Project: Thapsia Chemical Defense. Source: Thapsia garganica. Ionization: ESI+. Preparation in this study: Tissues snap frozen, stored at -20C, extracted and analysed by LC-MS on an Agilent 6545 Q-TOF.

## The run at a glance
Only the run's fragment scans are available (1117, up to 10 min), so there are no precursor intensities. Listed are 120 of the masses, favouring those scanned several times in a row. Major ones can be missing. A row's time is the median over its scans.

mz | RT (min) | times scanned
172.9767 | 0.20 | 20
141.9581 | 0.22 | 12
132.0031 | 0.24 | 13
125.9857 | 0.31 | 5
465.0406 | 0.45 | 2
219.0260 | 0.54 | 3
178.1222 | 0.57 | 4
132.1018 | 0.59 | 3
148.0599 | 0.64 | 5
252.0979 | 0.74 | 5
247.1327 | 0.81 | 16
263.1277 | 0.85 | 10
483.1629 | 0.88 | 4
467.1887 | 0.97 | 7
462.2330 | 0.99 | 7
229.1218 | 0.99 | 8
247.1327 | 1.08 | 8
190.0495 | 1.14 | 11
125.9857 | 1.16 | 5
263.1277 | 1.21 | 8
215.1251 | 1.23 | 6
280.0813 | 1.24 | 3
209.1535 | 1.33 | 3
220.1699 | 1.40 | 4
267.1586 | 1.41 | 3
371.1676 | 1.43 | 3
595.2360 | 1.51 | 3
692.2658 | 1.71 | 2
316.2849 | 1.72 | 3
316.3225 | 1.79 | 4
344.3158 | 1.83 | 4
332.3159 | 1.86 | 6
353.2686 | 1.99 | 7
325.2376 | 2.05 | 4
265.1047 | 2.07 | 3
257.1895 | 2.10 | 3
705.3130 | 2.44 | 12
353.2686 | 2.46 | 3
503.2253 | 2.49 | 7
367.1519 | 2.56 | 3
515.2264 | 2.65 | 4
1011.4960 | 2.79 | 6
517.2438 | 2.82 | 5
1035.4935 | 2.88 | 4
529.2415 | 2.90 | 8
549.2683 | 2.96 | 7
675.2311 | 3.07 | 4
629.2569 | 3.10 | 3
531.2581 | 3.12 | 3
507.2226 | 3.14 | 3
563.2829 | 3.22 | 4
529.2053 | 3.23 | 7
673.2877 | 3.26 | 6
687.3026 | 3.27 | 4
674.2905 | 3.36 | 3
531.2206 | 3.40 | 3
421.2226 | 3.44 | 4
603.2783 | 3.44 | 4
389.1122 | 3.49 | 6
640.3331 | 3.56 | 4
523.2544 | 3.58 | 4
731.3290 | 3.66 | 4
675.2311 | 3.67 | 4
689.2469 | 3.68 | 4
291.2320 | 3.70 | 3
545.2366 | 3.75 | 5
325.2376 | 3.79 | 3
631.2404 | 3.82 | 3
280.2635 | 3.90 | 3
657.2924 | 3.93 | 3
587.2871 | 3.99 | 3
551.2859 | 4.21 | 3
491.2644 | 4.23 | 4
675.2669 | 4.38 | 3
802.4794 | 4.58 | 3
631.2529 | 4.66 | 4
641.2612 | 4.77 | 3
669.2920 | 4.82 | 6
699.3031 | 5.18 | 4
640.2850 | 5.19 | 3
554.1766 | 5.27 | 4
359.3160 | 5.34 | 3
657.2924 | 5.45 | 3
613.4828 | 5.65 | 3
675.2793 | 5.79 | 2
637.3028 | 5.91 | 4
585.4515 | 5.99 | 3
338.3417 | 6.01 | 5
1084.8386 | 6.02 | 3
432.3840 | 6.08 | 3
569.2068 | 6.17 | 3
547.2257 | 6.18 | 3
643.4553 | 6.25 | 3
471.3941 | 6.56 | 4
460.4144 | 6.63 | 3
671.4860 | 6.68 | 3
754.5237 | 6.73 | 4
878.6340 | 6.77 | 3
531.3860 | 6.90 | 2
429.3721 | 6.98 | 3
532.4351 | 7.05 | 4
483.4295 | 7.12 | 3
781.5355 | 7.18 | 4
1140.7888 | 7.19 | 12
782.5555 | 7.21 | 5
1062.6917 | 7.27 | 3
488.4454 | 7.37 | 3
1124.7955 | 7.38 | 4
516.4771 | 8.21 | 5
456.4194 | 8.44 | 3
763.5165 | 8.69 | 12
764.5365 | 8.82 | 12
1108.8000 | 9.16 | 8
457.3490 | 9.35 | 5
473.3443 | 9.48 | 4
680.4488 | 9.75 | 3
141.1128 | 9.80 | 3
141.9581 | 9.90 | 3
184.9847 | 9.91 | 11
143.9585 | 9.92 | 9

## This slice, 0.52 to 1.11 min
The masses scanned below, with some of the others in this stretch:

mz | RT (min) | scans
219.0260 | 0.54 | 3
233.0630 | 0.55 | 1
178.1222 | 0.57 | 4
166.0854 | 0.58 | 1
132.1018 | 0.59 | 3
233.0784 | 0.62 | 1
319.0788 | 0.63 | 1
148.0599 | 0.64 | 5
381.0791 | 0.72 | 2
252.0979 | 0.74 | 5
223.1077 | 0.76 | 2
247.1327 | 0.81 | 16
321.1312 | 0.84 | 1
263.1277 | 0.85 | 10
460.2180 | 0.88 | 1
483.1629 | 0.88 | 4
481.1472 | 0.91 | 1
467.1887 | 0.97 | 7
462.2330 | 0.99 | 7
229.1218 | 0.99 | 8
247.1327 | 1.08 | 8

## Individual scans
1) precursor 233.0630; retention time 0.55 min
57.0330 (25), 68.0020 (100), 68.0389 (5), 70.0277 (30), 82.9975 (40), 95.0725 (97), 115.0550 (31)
Fragments with one fitting formula: 115.0550 C9H7+, 70.0277 C3H4NO+, 57.0330 C3H5O+.

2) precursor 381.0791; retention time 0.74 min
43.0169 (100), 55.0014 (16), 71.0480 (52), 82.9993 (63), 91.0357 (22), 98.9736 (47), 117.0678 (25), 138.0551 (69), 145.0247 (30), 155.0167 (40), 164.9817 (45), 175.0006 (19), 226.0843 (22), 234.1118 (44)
Fragments with one fitting formula: 138.0551 C7H8NO2+, 43.0169 C2H3O+.

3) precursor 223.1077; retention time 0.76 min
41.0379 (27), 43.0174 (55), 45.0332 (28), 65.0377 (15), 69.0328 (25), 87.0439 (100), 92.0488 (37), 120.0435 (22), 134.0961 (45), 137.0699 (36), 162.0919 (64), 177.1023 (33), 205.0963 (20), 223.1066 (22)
Ion C11H15N2O3+, likely [M+H]+ of C11H14N2O3; structure open. (p = 0.85).
Annotated peaks: m/z 223.1066 precursor | m/z 205.0963 C11H13N2O2+ loss of H2O | m/z 177.1023 C10H13N2O+ loss of CH2O2 | m/z 162.0919 C10H12NO+ loss of CH3NO2 | m/z 137.0699 C7H9N2O+ loss of C4H6O2 | m/z 134.0961 C9H12N+ loss of C2H3NO3 | m/z 120.0435 C7H6NO+ | m/z 92.0488 C6H6N+ | m/z 87.0439 C4H7O2+ | m/z 69.0328 C4H5O+ | m/z 65.0377 C5H5+ | m/z 45.0332 C2H5O+ | m/z 43.0174 C2H3O+ | m/z 41.0379 C3H5+

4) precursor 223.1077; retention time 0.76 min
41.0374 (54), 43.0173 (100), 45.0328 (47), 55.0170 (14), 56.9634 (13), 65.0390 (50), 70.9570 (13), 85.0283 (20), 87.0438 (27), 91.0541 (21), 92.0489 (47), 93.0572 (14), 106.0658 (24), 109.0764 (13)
Best ion formula, uncertain: C11H15N2O3+. (p = 0.67).
Annotated peaks: m/z 109.0764 C6H9N2+ | m/z 106.0658 C7H8N+ | m/z 93.0572 C6H7N+• | m/z 92.0489 C6H6N+ | m/z 91.0541 C7H7+ | m/z 87.0438 C4H7O2+ | m/z 85.0283 C4H5O2+ | m/z 65.0390 C5H5+ | m/z 55.0170 C3H3O+ | m/z 45.0328 C2H5O+ | m/z 43.0173 C2H3O+ | m/z 41.0374 C3H5+

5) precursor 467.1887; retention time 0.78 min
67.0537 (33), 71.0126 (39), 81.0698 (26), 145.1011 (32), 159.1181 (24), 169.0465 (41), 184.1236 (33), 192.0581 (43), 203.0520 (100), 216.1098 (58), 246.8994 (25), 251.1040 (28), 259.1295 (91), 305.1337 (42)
Best ion formula, uncertain: C21H32NaO10+. (p = 0.83).
Annotated peaks: m/z 305.1337 C15H22NaO5+ | m/z 259.1295 C14H20NaO3+ | m/z 216.1098 C12H17NaO2+• | m/z 203.0520 C6H12NaO6+ | m/z 184.1236 C14H16+• | m/z 169.0465 C6H10NaO4+ | m/z 145.1011 C11H13+ | m/z 81.0698 C6H9+ | m/z 71.0126 C3H3O2+ | m/z 67.0537 C5H7+

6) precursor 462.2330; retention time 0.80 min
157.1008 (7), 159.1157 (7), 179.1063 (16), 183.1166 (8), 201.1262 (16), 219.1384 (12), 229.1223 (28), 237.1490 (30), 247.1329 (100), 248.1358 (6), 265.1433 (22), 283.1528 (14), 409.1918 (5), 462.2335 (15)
Best ion formula, uncertain: C21H36NO10+. (p = 0.83).
Annotated peaks: m/z 462.2335 precursor | m/z 283.1528 C15H23O5+ | m/z 265.1433 C15H21O4+ | m/z 247.1329 C15H19O3+ | m/z 237.1490 C14H21O3+ | m/z 229.1223 C15H17O2+ | m/z 219.1384 C14H19O2+ | m/z 201.1262 C14H17O+ | m/z 183.1166 C14H15+ | m/z 179.1063 C11H15O2+ | m/z 159.1157 C12H15+ | m/z 157.1008 C12H13+

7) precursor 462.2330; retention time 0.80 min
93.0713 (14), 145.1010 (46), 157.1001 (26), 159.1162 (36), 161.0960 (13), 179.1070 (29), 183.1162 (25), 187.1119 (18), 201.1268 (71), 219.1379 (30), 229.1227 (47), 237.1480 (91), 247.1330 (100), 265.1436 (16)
Ion C21H36NO10+, likely [M+NH4]+ of C21H32O10; structure open. (p = 0.92). Likely class: Prenol lipids.
Annotated peaks: m/z 265.1436 C15H21O4+ | m/z 247.1330 C15H19O3+ | m/z 237.1480 C14H21O3+ | m/z 229.1227 C15H17O2+ | m/z 219.1379 C14H19O2+ | m/z 201.1268 C14H17O+ | m/z 187.1119 C13H15O+ | m/z 183.1162 C14H15+ | m/z 179.1070 C11H15O2+ | m/z 161.0960 C11H13O+ | m/z 159.1162 C12H15+ | m/z 157.1001 C12H13+ | m/z 145.1010 C11H13+

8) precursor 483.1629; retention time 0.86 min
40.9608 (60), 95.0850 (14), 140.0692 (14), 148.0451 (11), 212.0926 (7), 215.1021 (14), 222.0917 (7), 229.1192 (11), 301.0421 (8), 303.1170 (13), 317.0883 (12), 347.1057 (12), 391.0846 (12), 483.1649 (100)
Best ion formula, uncertain: C21H32KO10+. This ion alone may not settle the call.

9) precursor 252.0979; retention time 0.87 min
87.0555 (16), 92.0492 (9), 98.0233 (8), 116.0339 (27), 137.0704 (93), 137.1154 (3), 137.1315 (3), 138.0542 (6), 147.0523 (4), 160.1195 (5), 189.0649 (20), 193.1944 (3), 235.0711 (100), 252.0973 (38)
Ion C11H14N3O4+, likely [M+H]+ of C11H13N3O4; structure open. (p = 0.86). Likely class: Carboxylic acids and derivatives.
Annotated peaks: m/z 252.0973 precursor | m/z 235.0711 C11H11N2O4+ loss of NH3 | m/z 189.0649 C10H9N2O2+ loss of CH5NO2 | m/z 138.0542 C7H8NO2+ | m/z 137.0704 C7H9N2O+ | m/z 116.0339 C4H6NO3+ | m/z 98.0233 C4H4NO2+ | m/z 92.0492 C6H6N+ | m/z 87.0555 C3H7N2O+

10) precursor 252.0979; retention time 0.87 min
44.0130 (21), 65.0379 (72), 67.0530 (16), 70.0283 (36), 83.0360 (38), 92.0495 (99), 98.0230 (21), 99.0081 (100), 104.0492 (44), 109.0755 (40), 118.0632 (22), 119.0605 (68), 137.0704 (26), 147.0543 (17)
Ion C11H14N3O4+, likely [M+H]+ of C11H13N3O4; structure open. (p = 0.86).
Annotated peaks: m/z 147.0543 C8H7N2O+ | m/z 137.0704 C7H9N2O+ | m/z 119.0605 C7H7N2+ | m/z 109.0755 C6H9N2+ | m/z 104.0492 C7H6N+ | m/z 99.0081 C4H3O3+ | m/z 98.0230 C4H4NO2+ | m/z 92.0495 C6H6N+ | m/z 70.0283 C3H4NO+ | m/z 67.0530 C5H7+ | m/z 65.0379 C5H5+ | m/z 44.0130 CH2NO+

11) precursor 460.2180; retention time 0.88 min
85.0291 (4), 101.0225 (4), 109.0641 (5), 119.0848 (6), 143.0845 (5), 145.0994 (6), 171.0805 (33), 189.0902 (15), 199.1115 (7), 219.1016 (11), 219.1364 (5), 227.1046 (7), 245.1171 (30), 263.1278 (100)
Ion C21H34NO10+, likely [M+NH4]+ of C21H30O10; structure open. (p = 0.96).
Annotated peaks: m/z 263.1278 C15H19O4+ | m/z 245.1171 C15H17O3+ | m/z 227.1046 C15H15O2+ | m/z 219.1364 C14H19O2+ | m/z 219.1016 C13H15O3+ | m/z 199.1115 C14H15O+ | m/z 189.0902 C12H13O2+ | m/z 171.0805 C12H11O+ | m/z 143.0845 C11H11+ | m/z 119.0848 C9H11+ | m/z 109.0641 C7H9O+ | m/z 101.0225 C4H5O3+

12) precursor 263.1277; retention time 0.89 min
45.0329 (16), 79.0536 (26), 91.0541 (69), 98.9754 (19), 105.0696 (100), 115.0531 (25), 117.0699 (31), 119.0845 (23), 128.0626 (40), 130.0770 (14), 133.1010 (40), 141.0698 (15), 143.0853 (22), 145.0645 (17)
The ion is C15H19O4+. (p = 1.00).
Annotated peaks: m/z 145.0645 C10H9O+ | m/z 143.0853 C11H11+ | m/z 141.0698 C11H9+ | m/z 133.1010 C10H13+ | m/z 130.0770 C10H10+• | m/z 128.0626 C10H8+• | m/z 119.0845 C9H11+ | m/z 117.0699 C9H9+ | m/z 115.0531 C9H7+ | m/z 105.0696 C8H9+ | m/z 91.0541 C7H7+ | m/z 79.0536 C6H7+ | m/z 45.0329 C2H5O+

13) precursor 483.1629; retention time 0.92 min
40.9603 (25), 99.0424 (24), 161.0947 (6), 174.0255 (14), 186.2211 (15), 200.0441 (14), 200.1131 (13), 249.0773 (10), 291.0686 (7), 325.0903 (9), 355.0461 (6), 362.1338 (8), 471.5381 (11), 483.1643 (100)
Best ion formula, uncertain: C21H32KO10+. This ion alone may not settle the call.

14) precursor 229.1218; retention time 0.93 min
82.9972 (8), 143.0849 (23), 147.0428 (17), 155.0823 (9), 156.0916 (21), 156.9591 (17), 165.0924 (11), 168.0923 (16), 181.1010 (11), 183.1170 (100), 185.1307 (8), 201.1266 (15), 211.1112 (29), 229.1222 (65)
The ion is C15H17O2+. (p = 0.99).
Annotated peaks: m/z 229.1222 precursor | m/z 211.1112 C15H15O+ loss of H2O | m/z 201.1266 C14H17O+ loss of CO | m/z 185.1307 C14H17+ loss of CO2 | m/z 183.1170 C14H15+ loss of CH2O2 | m/z 181.1010 C14H13+ loss of CH4O2 | m/z 168.0923 C13H12+• | m/z 147.0428 C9H7O2+ loss of C6H10 | m/z 143.0849 C11H11+ loss of C4H6O2

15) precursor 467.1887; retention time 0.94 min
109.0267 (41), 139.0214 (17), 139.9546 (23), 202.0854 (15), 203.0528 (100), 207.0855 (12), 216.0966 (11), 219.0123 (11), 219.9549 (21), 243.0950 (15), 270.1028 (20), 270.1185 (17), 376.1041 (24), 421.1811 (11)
Elutes with scan 7, and together they fit one molecule, C21H32O10, as [M+NH4]+ there and [M+Na]+ here. That would make the ion C21H32NaO10+.
Annotated peaks: m/z 421.1811 C20H30NaO8+ loss of CH2O2 | m/z 219.0123 C7H7O8+ | m/z 207.0855 C8H15O6+ | m/z 109.0267 C4H6NaO2+

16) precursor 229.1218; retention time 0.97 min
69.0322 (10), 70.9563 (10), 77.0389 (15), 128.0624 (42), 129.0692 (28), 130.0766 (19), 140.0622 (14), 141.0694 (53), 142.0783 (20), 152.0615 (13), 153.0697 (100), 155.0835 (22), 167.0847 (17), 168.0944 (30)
The ion is C15H17O2+. (p = 1.00).
Annotated peaks: m/z 167.0847 C13H11+ loss of C2H6O2 | m/z 153.0697 C12H9+ loss of C3H8O2 | m/z 152.0615 C12H8+• | m/z 142.0783 C11H10+• | m/z 141.0694 C11H9+ loss of C4H8O2 | m/z 140.0622 C11H8+• | m/z 130.0766 C10H10+• | m/z 129.0692 C10H9+ | m/z 128.0624 C10H8+• | m/z 77.0389 C6H5+ | m/z 69.0322 C4H5O+

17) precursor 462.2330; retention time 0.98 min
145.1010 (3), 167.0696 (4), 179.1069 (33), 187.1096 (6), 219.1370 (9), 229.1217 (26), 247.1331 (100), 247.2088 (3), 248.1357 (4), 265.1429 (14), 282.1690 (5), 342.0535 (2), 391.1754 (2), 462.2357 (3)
Ion C21H36NO10+, likely [M+NH4]+ of C21H32O10; structure open. (p = 0.99).
Annotated peaks: m/z 462.2357 precursor | m/z 282.1690 C15H24NO4+ | m/z 265.1429 C15H21O4+ | m/z 247.1331 C15H19O3+ | m/z 229.1217 C15H17O2+ | m/z 219.1370 C14H19O2+ | m/z 179.1069 C11H15O2+

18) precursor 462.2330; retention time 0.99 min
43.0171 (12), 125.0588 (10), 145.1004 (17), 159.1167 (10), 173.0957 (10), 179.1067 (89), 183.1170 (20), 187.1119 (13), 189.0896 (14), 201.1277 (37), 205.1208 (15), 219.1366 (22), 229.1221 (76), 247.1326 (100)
Ion C21H36NO10+, likely [M+NH4]+ of C21H32O10; structure open. (p = 0.98).
Annotated peaks: m/z 247.1326 C15H19O3+ | m/z 229.1221 C15H17O2+ | m/z 219.1366 C14H19O2+ | m/z 205.1208 C13H17O2+ | m/z 201.1277 C14H17O+ | m/z 189.0896 C12H13O2+ | m/z 187.1119 C13H15O+ | m/z 183.1170 C14H15+ | m/z 179.1067 C11H15O2+ | m/z 173.0957 C12H13O+ | m/z 159.1167 C12H15+ | m/z 145.1004 C11H13+ | m/z 125.0588 C7H9O2+ | m/z 43.0171 C2H3O+

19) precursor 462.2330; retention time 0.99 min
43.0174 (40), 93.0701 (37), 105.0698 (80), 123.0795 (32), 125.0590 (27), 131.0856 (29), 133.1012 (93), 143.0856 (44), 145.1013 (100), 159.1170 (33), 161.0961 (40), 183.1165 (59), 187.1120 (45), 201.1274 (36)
Ion C21H36NO10+, likely [M+NH4]+ of C21H32O10; structure open. (p = 0.98).
Annotated peaks: m/z 201.1274 C14H17O+ | m/z 187.1120 C13H15O+ | m/z 183.1165 C14H15+ | m/z 161.0961 C11H13O+ | m/z 159.1170 C12H15+ | m/z 145.1013 C11H13+ | m/z 143.0856 C11H11+ | m/z 133.1012 C10H13+ | m/z 131.0856 C10H11+ | m/z 125.0590 C7H9O2+ | m/z 123.0795 C8H11O+ | m/z 105.0698 C8H9+ | m/z 93.0701 C7H9+ | m/z 43.0174 C2H3O+

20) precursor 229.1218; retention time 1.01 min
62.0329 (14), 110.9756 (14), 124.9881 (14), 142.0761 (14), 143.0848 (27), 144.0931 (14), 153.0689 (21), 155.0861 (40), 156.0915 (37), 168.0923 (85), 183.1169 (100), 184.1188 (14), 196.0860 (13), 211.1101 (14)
The ion is C15H17O2+. (p = 1.00).
Annotated peaks: m/z 211.1101 C15H15O+ loss of H2O | m/z 183.1169 C14H15+ loss of CH2O2 | m/z 168.0923 C13H12+• | m/z 155.0861 C12H11+ loss of C3H6O2 | m/z 153.0689 C12H9+ loss of C3H8O2 | m/z 144.0931 C11H12+• | m/z 143.0848 C11H11+ loss of C4H6O2 | m/z 142.0761 C11H10+•

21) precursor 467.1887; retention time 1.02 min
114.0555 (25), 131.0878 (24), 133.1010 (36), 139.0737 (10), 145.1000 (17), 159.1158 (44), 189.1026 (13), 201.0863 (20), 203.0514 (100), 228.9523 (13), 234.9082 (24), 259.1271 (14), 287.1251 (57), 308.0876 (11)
This mass peaks at the same time as that of scan 7, and the two masses fit one molecule, C21H32O10, as [M+NH4]+ there and [M+Na]+ here. So this ion is probably C21H32NaO10+.
Annotated peaks: m/z 308.0876 C13H17NaO7+• | m/z 287.1251 C15H20NaO4+ | m/z 203.0514 C6H12NaO6+ | m/z 159.1158 C12H15+ | m/z 145.1000 C11H13+ | m/z 139.0737 C8H11O2+ | m/z 133.1010 C10H13+

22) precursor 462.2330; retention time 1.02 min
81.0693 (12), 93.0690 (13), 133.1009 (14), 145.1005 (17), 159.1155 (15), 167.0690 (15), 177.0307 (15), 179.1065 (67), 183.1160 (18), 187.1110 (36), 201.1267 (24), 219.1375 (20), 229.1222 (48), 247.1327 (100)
Ion C21H36NO10+, likely [M+NH4]+ of C21H32O10; structure open. (p = 0.94).
Annotated peaks: m/z 247.1327 C15H19O3+ | m/z 229.1222 C15H17O2+ | m/z 219.1375 C14H19O2+ | m/z 201.1267 C14H17O+ | m/z 187.1110 C13H15O+ | m/z 183.1160 C14H15+ | m/z 179.1065 C11H15O2+ | m/z 167.0690 C9H11O3+ | m/z 159.1155 C12H15+ | m/z 145.1005 C11H13+ | m/z 133.1009 C10H13+ | m/z 93.0690 C7H9+ | m/z 81.0693 C6H9+

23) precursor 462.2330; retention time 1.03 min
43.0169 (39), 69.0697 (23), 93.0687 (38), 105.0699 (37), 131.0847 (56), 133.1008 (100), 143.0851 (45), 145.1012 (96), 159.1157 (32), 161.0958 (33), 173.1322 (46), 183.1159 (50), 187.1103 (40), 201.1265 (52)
The ion is C21H36NO10+. (p = 1.00).
Annotated peaks: m/z 201.1265 C14H17O+ | m/z 187.1103 C13H15O+ | m/z 183.1159 C14H15+ | m/z 173.1322 C13H17+ | m/z 161.0958 C11H13O+ | m/z 159.1157 C12H15+ | m/z 145.1012 C11H13+ | m/z 143.0851 C11H11+ | m/z 133.1008 C10H13+ | m/z 131.0847 C10H11+ | m/z 105.0699 C8H9+ | m/z 93.0687 C7H9+ | m/z 69.0697 C5H9+ | m/z 43.0169 C2H3O+

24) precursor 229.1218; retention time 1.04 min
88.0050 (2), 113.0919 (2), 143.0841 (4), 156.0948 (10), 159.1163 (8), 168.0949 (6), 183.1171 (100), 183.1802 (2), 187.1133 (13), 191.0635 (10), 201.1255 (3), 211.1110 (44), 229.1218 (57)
The ion is C15H17O2+. (p = 0.99).
Annotated peaks: m/z 229.1218 precursor | m/z 211.1110 C15H15O+ loss of H2O | m/z 183.1171 C14H15+ loss of CH2O2 | m/z 159.1163 C12H15+ loss of C3H2O2

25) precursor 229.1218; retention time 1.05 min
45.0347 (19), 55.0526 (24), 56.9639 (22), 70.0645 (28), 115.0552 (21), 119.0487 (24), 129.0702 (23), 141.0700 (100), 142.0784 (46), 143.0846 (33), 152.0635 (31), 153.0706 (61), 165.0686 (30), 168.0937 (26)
Fragments with one fitting formula: 143.0846 C11H11+, 141.0700 C11H9+, 129.0702 C10H9+, 70.0645 C4H8N+.

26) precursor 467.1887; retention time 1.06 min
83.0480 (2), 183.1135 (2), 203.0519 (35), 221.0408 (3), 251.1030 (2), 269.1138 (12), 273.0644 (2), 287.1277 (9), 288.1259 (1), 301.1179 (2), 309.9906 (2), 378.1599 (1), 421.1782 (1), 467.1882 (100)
This mass peaks at the same time as that of scan 7, and together they fit one molecule, C21H32O10, as [M+NH4]+ there and [M+Na]+ here. The ion is then C21H32NaO10+.
Annotated peaks: m/z 467.1882 precursor | m/z 269.1138 C15H18NaO3+ | m/z 221.0408 C9H10NaO5+ | m/z 203.0519 C6H12NaO6+ | m/z 83.0480 C5H7O+

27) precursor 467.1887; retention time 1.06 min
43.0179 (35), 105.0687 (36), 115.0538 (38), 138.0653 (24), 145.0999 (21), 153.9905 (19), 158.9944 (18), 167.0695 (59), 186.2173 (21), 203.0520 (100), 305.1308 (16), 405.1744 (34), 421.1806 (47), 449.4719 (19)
This mass peaks at the same time as that of scan 7, and together they fit one molecule, C21H32O10, as [M+NH4]+ there and [M+Na]+ here. That would make the ion C21H32NaO10+.
Annotated peaks: m/z 421.1806 C20H30NaO8+ loss of CH2O2 | m/z 203.0520 C6H12NaO6+ | m/z 167.0695 C9H11O3+ | m/z 145.0999 C11H13+ | m/z 115.0538 C9H7+ | m/z 105.0687 C8H9+ | m/z 43.0179 C2H3O+

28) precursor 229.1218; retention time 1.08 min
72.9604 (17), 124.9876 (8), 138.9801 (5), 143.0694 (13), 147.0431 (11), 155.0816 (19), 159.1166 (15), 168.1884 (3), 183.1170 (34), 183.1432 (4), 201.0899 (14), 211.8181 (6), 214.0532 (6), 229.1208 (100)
Ion C15H17O2+, likely [M+H]+ of C15H16O2; structure open.

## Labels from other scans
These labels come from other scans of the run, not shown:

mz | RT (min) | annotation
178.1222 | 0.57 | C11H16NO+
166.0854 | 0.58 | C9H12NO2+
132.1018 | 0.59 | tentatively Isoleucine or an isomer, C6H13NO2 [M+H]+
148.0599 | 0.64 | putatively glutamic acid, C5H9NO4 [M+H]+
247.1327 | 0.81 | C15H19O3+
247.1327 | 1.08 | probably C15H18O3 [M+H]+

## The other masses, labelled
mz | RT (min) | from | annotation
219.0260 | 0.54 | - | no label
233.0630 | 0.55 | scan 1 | no label
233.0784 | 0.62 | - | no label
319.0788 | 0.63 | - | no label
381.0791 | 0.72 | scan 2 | no label
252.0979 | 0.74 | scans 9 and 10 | probably C11H13N3O4 [M+H]+
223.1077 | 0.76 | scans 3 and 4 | probably C11H14N2O3 [M+H]+
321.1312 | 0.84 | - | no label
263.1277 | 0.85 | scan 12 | C15H19O4+
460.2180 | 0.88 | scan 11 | probably C21H30O10 [M+NH4]+
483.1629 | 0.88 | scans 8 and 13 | tentatively C21H32KO10+
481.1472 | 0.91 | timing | probably [M+K]+ of the molecule that gives 460.2180 (C21H30O10)
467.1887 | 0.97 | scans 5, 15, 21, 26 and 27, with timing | probably [M+Na]+ of the molecule that gives 462.2330 (C21H32O10)
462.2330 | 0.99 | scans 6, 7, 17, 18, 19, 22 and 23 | probably C21H32O10 [M+NH4]+
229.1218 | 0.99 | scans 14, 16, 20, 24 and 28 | probably C15H16O2 [M+H]+

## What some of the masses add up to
- At 0.88 min, 2 masses probably come from one molecule, C21H30O10: 460.2180 [M+NH4]+ and 481.1472 [M+K]+.
- At 0.99 min, 2 masses probably come from one molecule, C21H32O10: 462.2330 [M+NH4]+ and 467.1887 [M+Na]+.